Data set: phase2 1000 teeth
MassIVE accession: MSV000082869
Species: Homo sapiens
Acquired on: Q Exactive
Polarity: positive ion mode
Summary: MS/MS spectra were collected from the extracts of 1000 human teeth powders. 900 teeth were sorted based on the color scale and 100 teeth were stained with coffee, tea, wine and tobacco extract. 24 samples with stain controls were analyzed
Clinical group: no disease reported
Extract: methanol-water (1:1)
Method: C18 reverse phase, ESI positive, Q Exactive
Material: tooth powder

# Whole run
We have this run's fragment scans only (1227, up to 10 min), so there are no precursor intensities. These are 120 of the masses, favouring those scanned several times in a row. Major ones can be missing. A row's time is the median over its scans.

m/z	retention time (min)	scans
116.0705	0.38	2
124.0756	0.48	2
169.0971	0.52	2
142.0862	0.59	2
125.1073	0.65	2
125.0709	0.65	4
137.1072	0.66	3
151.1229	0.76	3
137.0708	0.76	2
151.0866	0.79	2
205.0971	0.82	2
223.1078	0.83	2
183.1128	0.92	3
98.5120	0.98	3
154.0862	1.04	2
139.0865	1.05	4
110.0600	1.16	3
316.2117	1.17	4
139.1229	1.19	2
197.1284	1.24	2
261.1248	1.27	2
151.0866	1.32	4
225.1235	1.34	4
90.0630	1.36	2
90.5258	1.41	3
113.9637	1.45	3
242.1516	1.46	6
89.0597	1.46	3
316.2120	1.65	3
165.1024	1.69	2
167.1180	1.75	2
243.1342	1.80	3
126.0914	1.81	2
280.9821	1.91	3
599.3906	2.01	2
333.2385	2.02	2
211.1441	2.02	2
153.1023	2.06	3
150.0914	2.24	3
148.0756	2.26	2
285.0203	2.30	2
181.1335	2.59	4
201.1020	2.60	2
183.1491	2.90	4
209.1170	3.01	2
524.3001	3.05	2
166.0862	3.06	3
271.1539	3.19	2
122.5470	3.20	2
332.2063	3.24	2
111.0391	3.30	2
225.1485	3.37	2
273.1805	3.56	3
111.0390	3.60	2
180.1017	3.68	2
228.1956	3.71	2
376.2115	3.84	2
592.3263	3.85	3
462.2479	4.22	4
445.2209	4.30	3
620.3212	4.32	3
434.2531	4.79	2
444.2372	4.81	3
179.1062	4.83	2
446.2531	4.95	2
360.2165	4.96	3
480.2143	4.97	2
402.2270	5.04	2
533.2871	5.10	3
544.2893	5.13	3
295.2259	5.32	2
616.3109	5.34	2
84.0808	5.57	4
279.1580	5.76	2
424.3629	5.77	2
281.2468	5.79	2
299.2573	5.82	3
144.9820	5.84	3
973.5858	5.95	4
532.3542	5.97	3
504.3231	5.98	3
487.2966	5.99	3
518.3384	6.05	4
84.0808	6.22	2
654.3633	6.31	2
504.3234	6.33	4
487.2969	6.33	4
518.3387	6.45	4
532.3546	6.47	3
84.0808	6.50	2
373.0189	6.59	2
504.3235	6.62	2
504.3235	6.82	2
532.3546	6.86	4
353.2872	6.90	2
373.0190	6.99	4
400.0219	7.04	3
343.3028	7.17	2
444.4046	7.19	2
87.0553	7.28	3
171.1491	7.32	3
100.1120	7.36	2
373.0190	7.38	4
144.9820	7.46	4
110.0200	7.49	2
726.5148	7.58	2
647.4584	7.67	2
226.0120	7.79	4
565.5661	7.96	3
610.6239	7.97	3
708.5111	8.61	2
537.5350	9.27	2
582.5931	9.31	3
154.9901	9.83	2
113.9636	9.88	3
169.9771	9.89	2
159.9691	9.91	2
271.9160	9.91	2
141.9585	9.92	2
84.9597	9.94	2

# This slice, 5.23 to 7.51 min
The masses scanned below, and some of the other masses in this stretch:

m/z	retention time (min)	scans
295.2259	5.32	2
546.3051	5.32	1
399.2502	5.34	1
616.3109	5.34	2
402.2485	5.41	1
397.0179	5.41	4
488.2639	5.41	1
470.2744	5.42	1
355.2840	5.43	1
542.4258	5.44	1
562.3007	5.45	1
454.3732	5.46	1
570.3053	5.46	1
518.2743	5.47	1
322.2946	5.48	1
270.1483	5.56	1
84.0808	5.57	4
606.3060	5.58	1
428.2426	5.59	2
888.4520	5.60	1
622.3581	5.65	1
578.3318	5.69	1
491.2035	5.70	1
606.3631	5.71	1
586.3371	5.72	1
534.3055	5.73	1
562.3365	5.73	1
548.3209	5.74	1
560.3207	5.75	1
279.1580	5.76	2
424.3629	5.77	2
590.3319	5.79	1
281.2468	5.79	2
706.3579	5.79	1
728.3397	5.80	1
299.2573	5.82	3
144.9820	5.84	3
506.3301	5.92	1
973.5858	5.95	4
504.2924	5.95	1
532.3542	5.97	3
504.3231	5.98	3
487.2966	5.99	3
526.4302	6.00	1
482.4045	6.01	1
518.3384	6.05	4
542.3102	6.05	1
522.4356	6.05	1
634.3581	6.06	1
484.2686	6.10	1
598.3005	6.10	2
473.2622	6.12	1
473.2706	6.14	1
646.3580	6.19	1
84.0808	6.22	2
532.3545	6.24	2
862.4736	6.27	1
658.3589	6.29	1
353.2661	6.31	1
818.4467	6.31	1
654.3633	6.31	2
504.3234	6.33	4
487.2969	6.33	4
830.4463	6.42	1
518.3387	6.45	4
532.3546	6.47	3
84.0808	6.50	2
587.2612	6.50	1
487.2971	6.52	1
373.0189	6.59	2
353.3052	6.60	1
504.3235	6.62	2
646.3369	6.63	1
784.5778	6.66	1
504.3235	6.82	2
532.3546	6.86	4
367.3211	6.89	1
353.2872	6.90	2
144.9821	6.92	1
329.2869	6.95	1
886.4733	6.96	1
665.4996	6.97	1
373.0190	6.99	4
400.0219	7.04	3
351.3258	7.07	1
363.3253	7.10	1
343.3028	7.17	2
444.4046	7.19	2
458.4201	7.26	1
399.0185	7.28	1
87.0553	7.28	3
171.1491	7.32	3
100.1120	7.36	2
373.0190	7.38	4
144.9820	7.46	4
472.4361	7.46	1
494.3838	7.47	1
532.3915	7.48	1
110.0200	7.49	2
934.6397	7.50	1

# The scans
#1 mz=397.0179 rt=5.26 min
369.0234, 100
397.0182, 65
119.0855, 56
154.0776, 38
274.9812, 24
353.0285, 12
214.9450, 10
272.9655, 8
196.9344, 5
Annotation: Neutral losses: CO to 369.0234, CO2 to 353.0285. Small ions: 119.0855 C9H11+. Ranked ion formulas (unconfirmed): C19H14BrN2O3+, score 0.32.

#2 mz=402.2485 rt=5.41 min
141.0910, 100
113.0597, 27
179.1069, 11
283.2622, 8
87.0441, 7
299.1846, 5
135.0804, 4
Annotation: Tentative composition C20H36NO7+. (p = 0.73).
Peaks: 87.0441: C4H7O2+; 113.0597: C6H9O2+; 135.0804: C9H11O+; 141.0910: C8H13O2+; 179.1069: C11H15O2+; 283.2622: C18H35O2+; 299.1846: C16H27O5+

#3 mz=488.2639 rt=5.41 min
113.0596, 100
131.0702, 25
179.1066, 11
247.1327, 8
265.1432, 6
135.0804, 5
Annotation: Likely formula C27H34O7 ([M+NH4]+, ion C27H38NO7+). (p = 0.98). Likely class: Benzene and substituted derivatives.
Peaks: 113.0596: C6H9O2+; 131.0702: C6H11O3+; 135.0804: C9H11O+; 179.1066: C11H15O2+; 247.1327: C15H19O3+; 265.1432: C15H21O4+

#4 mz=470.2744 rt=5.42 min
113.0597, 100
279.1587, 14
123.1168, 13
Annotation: Likely formula C24H36O8 ([M+NH4]+, ion C24H40NO8+). (p = 0.92).
Peaks: 113.0597: C6H9O2+; 123.1168: C9H15+; 279.1587: C16H23O4+

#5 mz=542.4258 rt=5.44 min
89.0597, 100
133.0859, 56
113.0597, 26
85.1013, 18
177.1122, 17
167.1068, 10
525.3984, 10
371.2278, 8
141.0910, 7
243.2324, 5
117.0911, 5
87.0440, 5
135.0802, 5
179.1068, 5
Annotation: Likely formula C27H56O9 ([M+NH4]+, ion C27H60NO9+). (p = 0.93). Likely class: Organooxygen compounds.
Peaks: 85.1013: C6H13+; 87.0440: C4H7O2+; 89.0597: C4H9O2+; 113.0597: C6H9O2+; 117.0911: C6H13O2+; 133.0859: C6H13O3+; 135.0802: C9H11O+; 141.0910: C8H13O2+; 167.1068: C10H15O2+; 177.1122: C8H17O4+; 179.1068: C11H15O2+; 243.2324: C15H31O2+; 371.2278: C16H35O9+; 525.3984: C27H57O9+ loss of NH3

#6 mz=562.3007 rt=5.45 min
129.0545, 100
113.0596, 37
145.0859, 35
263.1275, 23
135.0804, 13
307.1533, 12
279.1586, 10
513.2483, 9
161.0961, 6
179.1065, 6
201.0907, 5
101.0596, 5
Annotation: Likely formula C30H40O9 ([M+NH4]+, ion C30H44NO9+). (p = 0.99).
Peaks: 101.0596: C5H9O2+; 113.0596: C6H9O2+; 129.0545: C6H9O3+; 135.0804: C9H11O+; 145.0859: C7H13O3+; 161.0961: C11H13O+; 179.1065: C11H15O2+; 201.0907: C13H13O2+; 263.1275: C15H19O4+; 279.1586: C16H23O4+; 307.1533: C17H23O5+; 513.2483: C29H37O8+

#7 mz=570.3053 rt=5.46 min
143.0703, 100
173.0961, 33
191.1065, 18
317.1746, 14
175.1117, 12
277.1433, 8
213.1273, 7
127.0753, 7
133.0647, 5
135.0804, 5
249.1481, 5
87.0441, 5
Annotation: Likely formula C32H40O8 ([M+NH4]+, ion C32H44NO8+). (p = 0.97). Likely class: Benzene and substituted derivatives.
Peaks: 87.0441: C4H7O2+; 127.0753: C7H11O2+; 133.0647: C9H9O+; 135.0804: C9H11O+; 143.0703: C7H11O3+; 173.0961: C12H13O+; 175.1117: C12H15O+; 191.1065: C12H15O2+; 213.1273: C15H17O+; 249.1481: C15H21O3+; 277.1433: C16H21O4+; 317.1746: C19H25O4+

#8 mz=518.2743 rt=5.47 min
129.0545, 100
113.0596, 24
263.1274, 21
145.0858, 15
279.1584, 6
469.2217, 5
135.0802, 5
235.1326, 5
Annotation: Likely formula C28H36O8 ([M+NH4]+, ion C28H40NO8+). (p = 0.99).
Peaks: 113.0596: C6H9O2+; 129.0545: C6H9O3+; 135.0802: C9H11O+; 145.0858: C7H13O3+; 235.1326: C14H19O3+; 263.1274: C15H19O4+; 279.1584: C16H23O4+; 469.2217: C27H33O7+

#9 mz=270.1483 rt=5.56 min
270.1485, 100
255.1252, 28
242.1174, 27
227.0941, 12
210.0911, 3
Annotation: Likely formula C17H19NO2 ([M+H]+, ion C17H20NO2+). (p = 0.77).
Ranked candidates: 0.21 ethyl 3-[4-(dimethylamino)phenyl]benzoate, CCOC(=O)c1cccc(-c2ccc(N(C)C)cc2)c1 as [M+H]+; 0.06 ethyl 4-[4-(dimethylamino)phenyl]benzoate, CCOC(=O)c1ccc(-c2ccc(N(C)C)cc2)cc1 as [M+H]+; 0.04 (4-ethoxycarbonylphenyl)-dimethyl-phenylazanium, CCOC(=O)c1ccc([N+](C)(C)c2ccccc2)cc1 as [M]+; 0.69 other
Peaks: 210.0911: C14H12NO+ loss of C3H8O; 227.0941: C14H13NO2+•; 242.1174: C15H16NO2+ loss of C2H4; 255.1252: C16H17NO2+•; 270.1485: precursor

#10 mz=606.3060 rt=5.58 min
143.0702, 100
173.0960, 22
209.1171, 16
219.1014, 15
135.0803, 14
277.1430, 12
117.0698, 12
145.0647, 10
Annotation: Ranked ion formulas (unconfirmed): C35H44NO8+, score 0.52. If C35H44NO8+: fragment formulas: 277.1430 C16H21O4+, 219.1014 C13H15O3+, 209.1171 C12H17O3+, 173.0960 C12H13O+, 145.0647 C10H9O+, 143.0702 C7H11O3+, 135.0803 C9H11O+, 117.0698 C9H9+.

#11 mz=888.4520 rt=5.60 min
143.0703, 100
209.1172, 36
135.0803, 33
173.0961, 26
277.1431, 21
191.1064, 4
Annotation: Likely formula C50H62O13 ([M+NH4]+, ion C50H66NO13+). (p = 0.90). Likely class: Benzene and substituted derivatives.
Ranked candidates for C50H62O13 [M+NH4]+: 0.16 C=C(C)C(=O)OCC(O)COc1ccc(C(C)(C)c2ccc(OCC(O)COCC(O)COc3ccc(C(C)(C)c4ccc(OCC(O)COC(=O)C(=C)C)cc4)cc3)cc2)cc1 (in silico); 0.05 CC=CC(=O)OCC(O)COc1ccc(C(C)(C)c2ccc(OCC(O)COCC(O)COc3ccc(C(C)(C)c4ccc(OCC(O)COC(=O)C=CC)cc4)cc3)cc2)cc1 (in silico); 0.79 other
Peaks: 135.0803: C9H11O+; 143.0703: C7H11O3+; 173.0961: C12H13O+; 191.1064: C12H15O2+; 209.1172: C12H17O3+; 277.1431: C16H21O4+

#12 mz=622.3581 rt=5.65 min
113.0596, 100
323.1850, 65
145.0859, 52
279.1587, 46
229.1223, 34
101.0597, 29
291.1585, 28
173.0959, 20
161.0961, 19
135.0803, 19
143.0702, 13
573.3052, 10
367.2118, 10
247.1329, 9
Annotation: Likely formula C33H48O10 ([M+NH4]+, ion C33H52NO10+). (p = 0.99).
Peaks: 101.0597: C5H9O2+; 113.0596: C6H9O2+; 135.0803: C9H11O+; 143.0702: C7H11O3+; 145.0859: C7H13O3+; 161.0961: C11H13O+; 173.0959: C12H13O+; 229.1223: C15H17O2+; 247.1329: C15H19O3+; 279.1587: C16H23O4+; 291.1585: C17H23O4+; 323.1850: C18H27O5+; 367.2118: C20H31O6+; 573.3052: C32H45O9+

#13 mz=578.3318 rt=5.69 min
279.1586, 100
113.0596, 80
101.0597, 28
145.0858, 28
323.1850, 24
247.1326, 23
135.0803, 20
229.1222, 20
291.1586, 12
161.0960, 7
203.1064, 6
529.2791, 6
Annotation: Likely formula C31H44O9 ([M+NH4]+, ion C31H48NO9+). (p = 0.98).
Peaks: 101.0597: C5H9O2+; 113.0596: C6H9O2+; 135.0803: C9H11O+; 145.0858: C7H13O3+; 161.0960: C11H13O+; 203.1064: C13H15O2+; 229.1222: C15H17O2+; 247.1326: C15H19O3+; 279.1586: C16H23O4+; 291.1586: C17H23O4+; 323.1850: C18H27O5+; 529.2791: C30H41O8+

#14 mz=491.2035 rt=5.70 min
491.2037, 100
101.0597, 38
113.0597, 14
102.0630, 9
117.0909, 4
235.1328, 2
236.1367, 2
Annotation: Small ions: 117.0909 C6H13O2+, 113.0597 C6H9O2+, 101.0597 C5H9O2+.

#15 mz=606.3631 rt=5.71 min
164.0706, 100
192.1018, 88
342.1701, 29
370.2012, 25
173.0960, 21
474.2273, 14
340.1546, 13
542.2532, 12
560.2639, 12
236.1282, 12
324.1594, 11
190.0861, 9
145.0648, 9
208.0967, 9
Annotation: The ion is C33H52NO9+. (p = 0.92). Likely class: Benzene and substituted derivatives. This scan alone may not settle the call.
Peaks: 145.0648: C10H9O+; 164.0706: C9H10NO2+; 173.0960: C12H13O+; 190.0861: C11H12NO2+; 192.1018: C11H14NO2+; 208.0967: C11H14NO3+; 236.1282: C13H18NO3+; 324.1594: C20H22NO3+; 342.1701: C20H24NO4+; 370.2012: C22H28NO4+

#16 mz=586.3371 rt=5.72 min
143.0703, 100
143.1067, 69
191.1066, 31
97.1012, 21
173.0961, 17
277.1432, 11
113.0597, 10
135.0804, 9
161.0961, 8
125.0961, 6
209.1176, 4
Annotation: Likely formula C33H44O8 ([M+NH4]+, ion C33H48NO8+). (p = 0.98). Likely class: Benzene and substituted derivatives.
Peaks: 97.1012: C7H13+; 113.0597: C6H9O2+; 125.0961: C8H13O+; 135.0804: C9H11O+; 143.0703: C7H11O3+; 143.1067: C8H15O2+; 161.0961: C11H13O+; 173.0961: C12H13O+; 191.1066: C12H15O2+; 209.1176: C12H17O3+; 277.1432: C16H21O4+

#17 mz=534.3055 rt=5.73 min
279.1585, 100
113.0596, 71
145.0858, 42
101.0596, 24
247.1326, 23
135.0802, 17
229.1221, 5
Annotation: Likely formula C29H40O8 ([M+NH4]+, ion C29H44NO8+). (p = 0.97). Likely class: Benzene and substituted derivatives.
Peaks: 101.0596: C5H9O2+; 113.0596: C6H9O2+; 135.0802: C9H11O+; 145.0858: C7H13O3+; 229.1221: C15H17O2+; 247.1326: C15H19O3+; 279.1585: C16H23O4+

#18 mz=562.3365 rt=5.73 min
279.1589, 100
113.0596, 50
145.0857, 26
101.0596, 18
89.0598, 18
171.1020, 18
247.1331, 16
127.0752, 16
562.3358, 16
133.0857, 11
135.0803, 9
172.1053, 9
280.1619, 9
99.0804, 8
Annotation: Tentative composition C31H48NO8+. (p = 0.67).
Peaks: 99.0804: C6H11O+; 101.0596: C5H9O2+; 113.0596: C6H9O2+; 127.0752: C7H11O2+; 135.0803: C9H11O+; 145.0857: C7H13O3+; 171.1020: C9H15O3+; 247.1331: C15H19O3+; 279.1589: C16H23O4+; 562.3358: precursor

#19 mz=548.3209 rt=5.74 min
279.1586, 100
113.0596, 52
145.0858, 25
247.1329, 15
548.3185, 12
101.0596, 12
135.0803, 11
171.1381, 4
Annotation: Likely formula C30H42O8 ([M+NH4]+, ion C30H46NO8+). (p = 0.89). Likely class: Benzene and substituted derivatives.
Peaks: 101.0596: C5H9O2+; 113.0596: C6H9O2+; 135.0803: C9H11O+; 145.0858: C7H13O3+; 171.1381: C10H19O2+; 247.1329: C15H19O3+; 279.1586: C16H23O4+; 548.3185: precursor

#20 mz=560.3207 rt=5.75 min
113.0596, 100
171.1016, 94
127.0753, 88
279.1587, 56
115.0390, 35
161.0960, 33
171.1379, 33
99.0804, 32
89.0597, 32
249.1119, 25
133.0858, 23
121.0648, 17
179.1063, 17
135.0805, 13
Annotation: Likely formula C31H42O8 ([M+NH4]+, ion C31H46NO8+). (p = 0.97). Likely class: Benzene and substituted derivatives.
Peaks: 99.0804: C6H11O+; 113.0596: C6H9O2+; 115.0390: C5H7O3+; 121.0648: C8H9O+; 127.0753: C7H11O2+; 135.0805: C9H11O+; 161.0960: C11H13O+; 171.1016: C9H15O3+; 171.1379: C10H19O2+; 179.1063: C11H15O2+; 249.1119: C14H17O4+; 279.1587: C16H23O4+

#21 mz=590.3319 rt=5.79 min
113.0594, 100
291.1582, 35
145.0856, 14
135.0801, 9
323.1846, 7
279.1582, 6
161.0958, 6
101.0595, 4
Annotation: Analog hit: a known compound | C=C(C)C(=O)OCCOCCOCCOc1ccc(C(C)(C)c2ccc(OCCOCCOCCOC(=O)C(=C)C)cc2)cc1 | [M+NH4]+ | delta -56.0262 | -C3H4O. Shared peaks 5, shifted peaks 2. Formula C32H44O9, [M+NH4]+. The link is tentative.
Peaks: 101.0595: C5H9O2+; 113.0594: C6H9O2+; 135.0801: C9H11O+; 161.0958: C11H13O+; 279.1582: C16H23O4+; 291.1582: C17H23O4+; 323.1846: C18H27O5+

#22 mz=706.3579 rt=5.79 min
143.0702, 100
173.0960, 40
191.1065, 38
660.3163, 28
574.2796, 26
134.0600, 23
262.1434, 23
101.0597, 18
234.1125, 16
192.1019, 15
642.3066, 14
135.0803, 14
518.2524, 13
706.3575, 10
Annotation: Neutral losses: C2H6O to 660.3163. Small ions: 143.0702 C7H11O3+, 135.0803 C9H11O+, 101.0597 C5H9O2+. Ranked ion formulas (unconfirmed): C40H52NO10+, score 0.43.

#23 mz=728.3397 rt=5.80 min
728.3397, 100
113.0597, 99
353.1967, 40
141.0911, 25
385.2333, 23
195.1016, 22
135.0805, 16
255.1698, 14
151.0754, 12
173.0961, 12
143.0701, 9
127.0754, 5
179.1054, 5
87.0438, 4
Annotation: Small ions: 143.0701 C7H11O3+, 141.0911 C8H13O2+, 135.0805 C9H11O+, 113.0597 C6H9O2+.

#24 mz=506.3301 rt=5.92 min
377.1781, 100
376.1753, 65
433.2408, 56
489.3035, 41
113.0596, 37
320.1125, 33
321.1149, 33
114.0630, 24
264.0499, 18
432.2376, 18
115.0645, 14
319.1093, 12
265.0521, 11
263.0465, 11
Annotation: Tentative composition C29H47NO4P+. What was isolated is the M+2 isotope of that ion.

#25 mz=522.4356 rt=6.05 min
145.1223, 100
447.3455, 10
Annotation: Likely formula C28H56O7 ([M+NH4]+, ion C28H60NO7+). (p = 0.96).
Peaks: 145.1223: C8H17O2+

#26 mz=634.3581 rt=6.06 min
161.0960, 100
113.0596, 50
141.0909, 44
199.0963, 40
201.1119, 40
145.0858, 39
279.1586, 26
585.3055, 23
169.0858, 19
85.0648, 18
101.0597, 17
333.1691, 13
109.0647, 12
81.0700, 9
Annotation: Likely formula C34H48O10 ([M+NH4]+, ion C34H52NO10+). (p = 0.99). Likely class: Benzene and substituted derivatives.
Peaks: 81.0700: C6H9+; 85.0648: C5H9O+; 101.0597: C5H9O2+; 109.0647: C7H9O+; 113.0596: C6H9O2+; 141.0909: C8H13O2+; 145.0858: C7H13O3+; 161.0960: C11H13O+; 169.0858: C9H13O3+; 199.0963: C10H15O4+; 201.1119: C10H17O4+; 279.1586: C16H23O4+; 333.1691: C19H25O5+; 585.3055: C33H45O9+

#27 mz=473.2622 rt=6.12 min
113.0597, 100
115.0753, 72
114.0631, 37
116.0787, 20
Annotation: Small ions: 115.0753 C6H11O2+, 113.0597 C6H9O2+.

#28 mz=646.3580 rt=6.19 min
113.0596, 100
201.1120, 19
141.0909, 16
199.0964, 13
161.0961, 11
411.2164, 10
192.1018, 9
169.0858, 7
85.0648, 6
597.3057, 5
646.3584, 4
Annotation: C=C(C)C(=O)OCCOCCOCCOc1ccc(C(C)(C)c2ccc(OCCOCCOCCOC(=O)C(=C)C)cc2)cc1 or a close isomer (C35H48O10, [M+NH4]+). (p = 0.91).
Ranked candidates for C35H48O10 [M+NH4]+: 0.11 C=C(C)C(=O)OCCOCCOCCOc1ccc(C(C)(C)c2ccc(OCCOCCOCCOC(=O)C(=C)C)cc2)cc1; 0.89 other
Peaks: 85.0648: C5H9O+; 113.0596: C6H9O2+; 141.0909: C8H13O2+; 161.0961: C11H13O+; 169.0858: C9H13O3+; 192.1018: C11H14NO2+; 199.0964: C10H15O4+; 201.1120: C10H17O4+; 411.2164: C25H31O5+; 597.3057: C34H45O9+; 646.3584: precursor

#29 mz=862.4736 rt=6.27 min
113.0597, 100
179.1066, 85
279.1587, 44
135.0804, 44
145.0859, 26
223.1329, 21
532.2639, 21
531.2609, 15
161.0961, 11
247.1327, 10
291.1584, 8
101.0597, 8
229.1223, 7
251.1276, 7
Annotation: Small ions: 145.0859 C7H13O3+, 135.0804 C9H11O+, 113.0597 C6H9O2+, 101.0597 C5H9O2+.

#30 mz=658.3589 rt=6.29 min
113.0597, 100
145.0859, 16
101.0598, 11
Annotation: Tentative composition C36H52NO10+. (p = 0.51).
Peaks: 101.0598: C5H9O2+; 113.0597: C6H9O2+; 145.0859: C7H13O3+

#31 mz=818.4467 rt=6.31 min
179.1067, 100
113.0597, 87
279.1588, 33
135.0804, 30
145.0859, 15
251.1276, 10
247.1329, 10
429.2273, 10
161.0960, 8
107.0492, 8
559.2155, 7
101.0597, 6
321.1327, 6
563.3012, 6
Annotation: Small ions: 145.0859 C7H13O3+, 135.0804 C9H11O+, 113.0597 C6H9O2+, 107.0492 C7H7O+, 101.0597 C5H9O2+.

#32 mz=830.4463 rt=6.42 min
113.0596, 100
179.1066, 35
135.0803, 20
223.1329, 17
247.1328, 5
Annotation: Small ions: 135.0803 C9H11O+, 113.0596 C6H9O2+.

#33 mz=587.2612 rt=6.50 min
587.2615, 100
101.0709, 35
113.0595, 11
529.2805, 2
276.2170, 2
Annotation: Small ions: 113.0595 C6H9O2+, 101.0709 C4H9N2O+.

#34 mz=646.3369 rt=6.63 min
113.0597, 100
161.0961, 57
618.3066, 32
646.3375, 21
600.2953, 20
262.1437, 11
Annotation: Neutral losses: C2H4 to 618.3066, C2H6O to 600.2953. Small ions: 113.0597 C6H9O2+. Ranked ion formulas (unconfirmed): C38H48NO8+, score 0.44.

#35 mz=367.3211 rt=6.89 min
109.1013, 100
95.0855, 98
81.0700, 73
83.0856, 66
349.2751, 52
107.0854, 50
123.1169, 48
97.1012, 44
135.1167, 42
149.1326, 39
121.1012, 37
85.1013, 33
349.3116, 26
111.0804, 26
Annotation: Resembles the [M+H]+ spectrum of Lactobacillic acid (CCCCCCC1CC1CCCCCCCCCC(=O)O, m/z 297.2788); the precursor differs by +C4H6O. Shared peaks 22, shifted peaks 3. Ion C23H43O3+, neutral C23H42O3. Treat the relationship as a lead only.
Peaks: 81.0700: C6H9+; 83.0856: C6H11+; 85.1013: C6H13+; 95.0855: C7H11+; 97.1012: C7H13+; 107.0854: C8H11+; 109.1013: C8H13+; 111.0804: C7H11O+; 121.1012: C9H13+; 123.1169: C9H15+; 135.1167: C10H15+; 149.1326: C11H17+; 349.3116: C23H41O2+ loss of H2O

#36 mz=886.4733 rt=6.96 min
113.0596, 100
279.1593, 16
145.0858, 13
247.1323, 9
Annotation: Small ions: 145.0858 C7H13O3+, 113.0596 C6H9O2+.

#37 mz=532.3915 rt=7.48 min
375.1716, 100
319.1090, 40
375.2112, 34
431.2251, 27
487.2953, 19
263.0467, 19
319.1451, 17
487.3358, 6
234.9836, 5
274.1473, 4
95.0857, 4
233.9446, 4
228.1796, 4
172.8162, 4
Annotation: The ion is C32H55NO3P+. This scan alone may not settle the call. Some main peaks are unassigned, so the spectrum may be mixed.

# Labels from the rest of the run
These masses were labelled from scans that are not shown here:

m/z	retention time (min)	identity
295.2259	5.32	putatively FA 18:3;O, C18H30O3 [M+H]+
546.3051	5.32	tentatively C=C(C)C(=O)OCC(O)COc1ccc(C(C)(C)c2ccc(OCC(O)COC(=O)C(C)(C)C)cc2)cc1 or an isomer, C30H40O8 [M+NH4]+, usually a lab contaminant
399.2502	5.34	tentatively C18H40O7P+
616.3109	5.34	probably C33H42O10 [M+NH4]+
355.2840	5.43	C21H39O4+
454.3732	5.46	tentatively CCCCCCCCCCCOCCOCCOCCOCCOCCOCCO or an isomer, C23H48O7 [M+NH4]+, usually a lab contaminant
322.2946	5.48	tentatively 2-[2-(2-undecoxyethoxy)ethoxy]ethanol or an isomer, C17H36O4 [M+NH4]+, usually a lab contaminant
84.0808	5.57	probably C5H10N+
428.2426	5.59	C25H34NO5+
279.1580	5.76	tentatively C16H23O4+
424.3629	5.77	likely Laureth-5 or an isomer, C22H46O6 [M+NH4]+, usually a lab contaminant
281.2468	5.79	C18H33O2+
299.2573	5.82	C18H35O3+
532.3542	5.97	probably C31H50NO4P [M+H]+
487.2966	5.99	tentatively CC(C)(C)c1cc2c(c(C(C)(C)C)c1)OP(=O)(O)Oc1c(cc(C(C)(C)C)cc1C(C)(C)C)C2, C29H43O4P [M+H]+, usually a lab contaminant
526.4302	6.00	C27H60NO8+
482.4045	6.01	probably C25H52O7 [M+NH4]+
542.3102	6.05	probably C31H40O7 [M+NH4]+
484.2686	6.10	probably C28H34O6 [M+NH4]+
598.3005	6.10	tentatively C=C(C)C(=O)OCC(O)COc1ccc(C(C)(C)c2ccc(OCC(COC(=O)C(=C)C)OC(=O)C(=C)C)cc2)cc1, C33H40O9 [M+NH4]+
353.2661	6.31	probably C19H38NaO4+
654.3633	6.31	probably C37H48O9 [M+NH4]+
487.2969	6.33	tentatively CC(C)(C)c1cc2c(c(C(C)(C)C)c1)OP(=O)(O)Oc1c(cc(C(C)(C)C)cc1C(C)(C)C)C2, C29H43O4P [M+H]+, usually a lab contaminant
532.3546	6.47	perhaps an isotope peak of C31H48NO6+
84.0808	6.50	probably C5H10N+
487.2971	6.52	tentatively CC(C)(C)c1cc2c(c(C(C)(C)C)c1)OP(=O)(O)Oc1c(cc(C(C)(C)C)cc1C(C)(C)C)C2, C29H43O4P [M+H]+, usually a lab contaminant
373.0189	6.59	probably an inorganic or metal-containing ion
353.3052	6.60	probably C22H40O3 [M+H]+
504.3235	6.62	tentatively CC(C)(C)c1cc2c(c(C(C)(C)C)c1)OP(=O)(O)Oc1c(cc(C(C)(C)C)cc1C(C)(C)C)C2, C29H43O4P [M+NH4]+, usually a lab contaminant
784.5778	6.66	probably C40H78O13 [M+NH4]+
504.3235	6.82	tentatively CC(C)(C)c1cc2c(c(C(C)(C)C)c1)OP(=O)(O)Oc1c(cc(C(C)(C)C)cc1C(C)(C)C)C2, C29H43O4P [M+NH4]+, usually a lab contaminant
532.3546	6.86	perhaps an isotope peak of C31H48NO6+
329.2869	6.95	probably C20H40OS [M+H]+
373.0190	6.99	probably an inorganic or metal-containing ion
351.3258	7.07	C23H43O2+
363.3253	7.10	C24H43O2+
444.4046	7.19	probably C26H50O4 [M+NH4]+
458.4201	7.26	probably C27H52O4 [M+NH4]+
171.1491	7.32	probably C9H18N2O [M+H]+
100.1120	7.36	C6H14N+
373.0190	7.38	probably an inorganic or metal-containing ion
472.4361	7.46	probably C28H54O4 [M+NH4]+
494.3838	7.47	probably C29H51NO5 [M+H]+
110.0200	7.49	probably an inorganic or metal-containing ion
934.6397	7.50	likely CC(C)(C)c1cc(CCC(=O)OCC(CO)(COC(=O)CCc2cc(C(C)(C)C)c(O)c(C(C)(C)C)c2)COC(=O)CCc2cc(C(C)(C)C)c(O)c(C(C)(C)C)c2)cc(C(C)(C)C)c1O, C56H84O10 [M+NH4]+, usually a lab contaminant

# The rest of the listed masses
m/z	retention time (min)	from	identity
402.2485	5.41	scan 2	tentatively C20H36NO7+
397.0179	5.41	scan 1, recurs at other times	unlabelled (perhaps background, or a peak's tail)
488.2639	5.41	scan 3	probably C27H34O7 [M+NH4]+
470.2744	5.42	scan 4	probably C24H36O8 [M+NH4]+
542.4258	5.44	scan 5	probably C27H56O9 [M+NH4]+
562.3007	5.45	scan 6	probably C30H40O9 [M+NH4]+
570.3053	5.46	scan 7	probably C32H40O8 [M+NH4]+
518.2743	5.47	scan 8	probably C28H36O8 [M+NH4]+
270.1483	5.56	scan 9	probably C17H19NO2 [M+H]+
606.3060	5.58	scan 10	unlabelled
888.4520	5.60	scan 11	probably C50H62O13 [M+NH4]+
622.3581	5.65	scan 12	probably C33H48O10 [M+NH4]+
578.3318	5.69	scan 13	probably C31H44O9 [M+NH4]+
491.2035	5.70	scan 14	unlabelled
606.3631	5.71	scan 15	probably C33H52NO9+
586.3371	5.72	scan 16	probably C33H44O8 [M+NH4]+
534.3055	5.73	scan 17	probably C29H40O8 [M+NH4]+
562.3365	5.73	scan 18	tentatively C31H48NO8+
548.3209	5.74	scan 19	probably C30H42O8 [M+NH4]+
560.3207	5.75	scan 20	probably C31H42O8 [M+NH4]+
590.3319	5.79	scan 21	probably C32H44O9 [M+NH4]+
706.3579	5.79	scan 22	unlabelled
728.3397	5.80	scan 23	unlabelled
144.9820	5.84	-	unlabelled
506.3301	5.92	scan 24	perhaps an isotope peak of C29H47NO4P+
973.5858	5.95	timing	probably [2M+H]+ of the molecule that gives 487.2966 (C29H43O4P), usually a lab contaminant
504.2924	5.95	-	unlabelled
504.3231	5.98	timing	probably [M+NH4]+ of the molecule that gives 487.2966 (C29H43O4P), usually a lab contaminant
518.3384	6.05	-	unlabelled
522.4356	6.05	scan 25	probably C28H56O7 [M+NH4]+
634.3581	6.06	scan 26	probably C34H48O10 [M+NH4]+
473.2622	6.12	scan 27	unlabelled
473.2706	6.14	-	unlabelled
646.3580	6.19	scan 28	C=C(C)C(=O)OCCOCCOCCOc1ccc(C(C)(C)c2ccc(OCCOCCOCCOC(=O)C(=C)C)cc2)cc1 or an isomer, C35H48O10 [M+NH4]+, usually a lab contaminant
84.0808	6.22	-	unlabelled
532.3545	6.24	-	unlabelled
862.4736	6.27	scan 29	unlabelled
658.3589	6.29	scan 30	tentatively C36H52NO10+
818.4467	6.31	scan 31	unlabelled
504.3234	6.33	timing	probably [M+NH4]+ of the molecule that gives 487.2969 (C29H43O4P), usually a lab contaminant
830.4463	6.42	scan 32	unlabelled
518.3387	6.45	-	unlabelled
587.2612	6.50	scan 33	unlabelled
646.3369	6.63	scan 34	unlabelled
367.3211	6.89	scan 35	probably C23H42O3 [M+H]+
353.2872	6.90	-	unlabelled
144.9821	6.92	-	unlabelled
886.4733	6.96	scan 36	unlabelled
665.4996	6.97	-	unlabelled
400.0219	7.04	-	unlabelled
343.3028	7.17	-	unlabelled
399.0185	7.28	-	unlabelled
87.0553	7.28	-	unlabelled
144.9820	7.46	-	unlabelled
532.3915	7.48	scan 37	probably C32H55NO3P+ (the spectrum may be mixed)

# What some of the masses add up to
- At 5.99 min, 3 masses probably come from one molecule, tentatively CC(C)(C)c1cc2c(c(C(C)(C)C)c1)OP(=O)(O)Oc1c(cc(C(C)(C)C)cc1C(C)(C)C)C2 (C29H43O4P), usually a lab contaminant: 487.2966 [M+H]+, 504.3231 [M+NH4]+ and 973.5858 [2M+H]+.
- At 6.33 min, 2 masses probably come from one molecule, tentatively CC(C)(C)c1cc2c(c(C(C)(C)C)c1)OP(=O)(O)Oc1c(cc(C(C)(C)C)cc1C(C)(C)C)C2 (C29H43O4P), usually a lab contaminant: 487.2969 [M+H]+ and 504.3234 [M+NH4]+.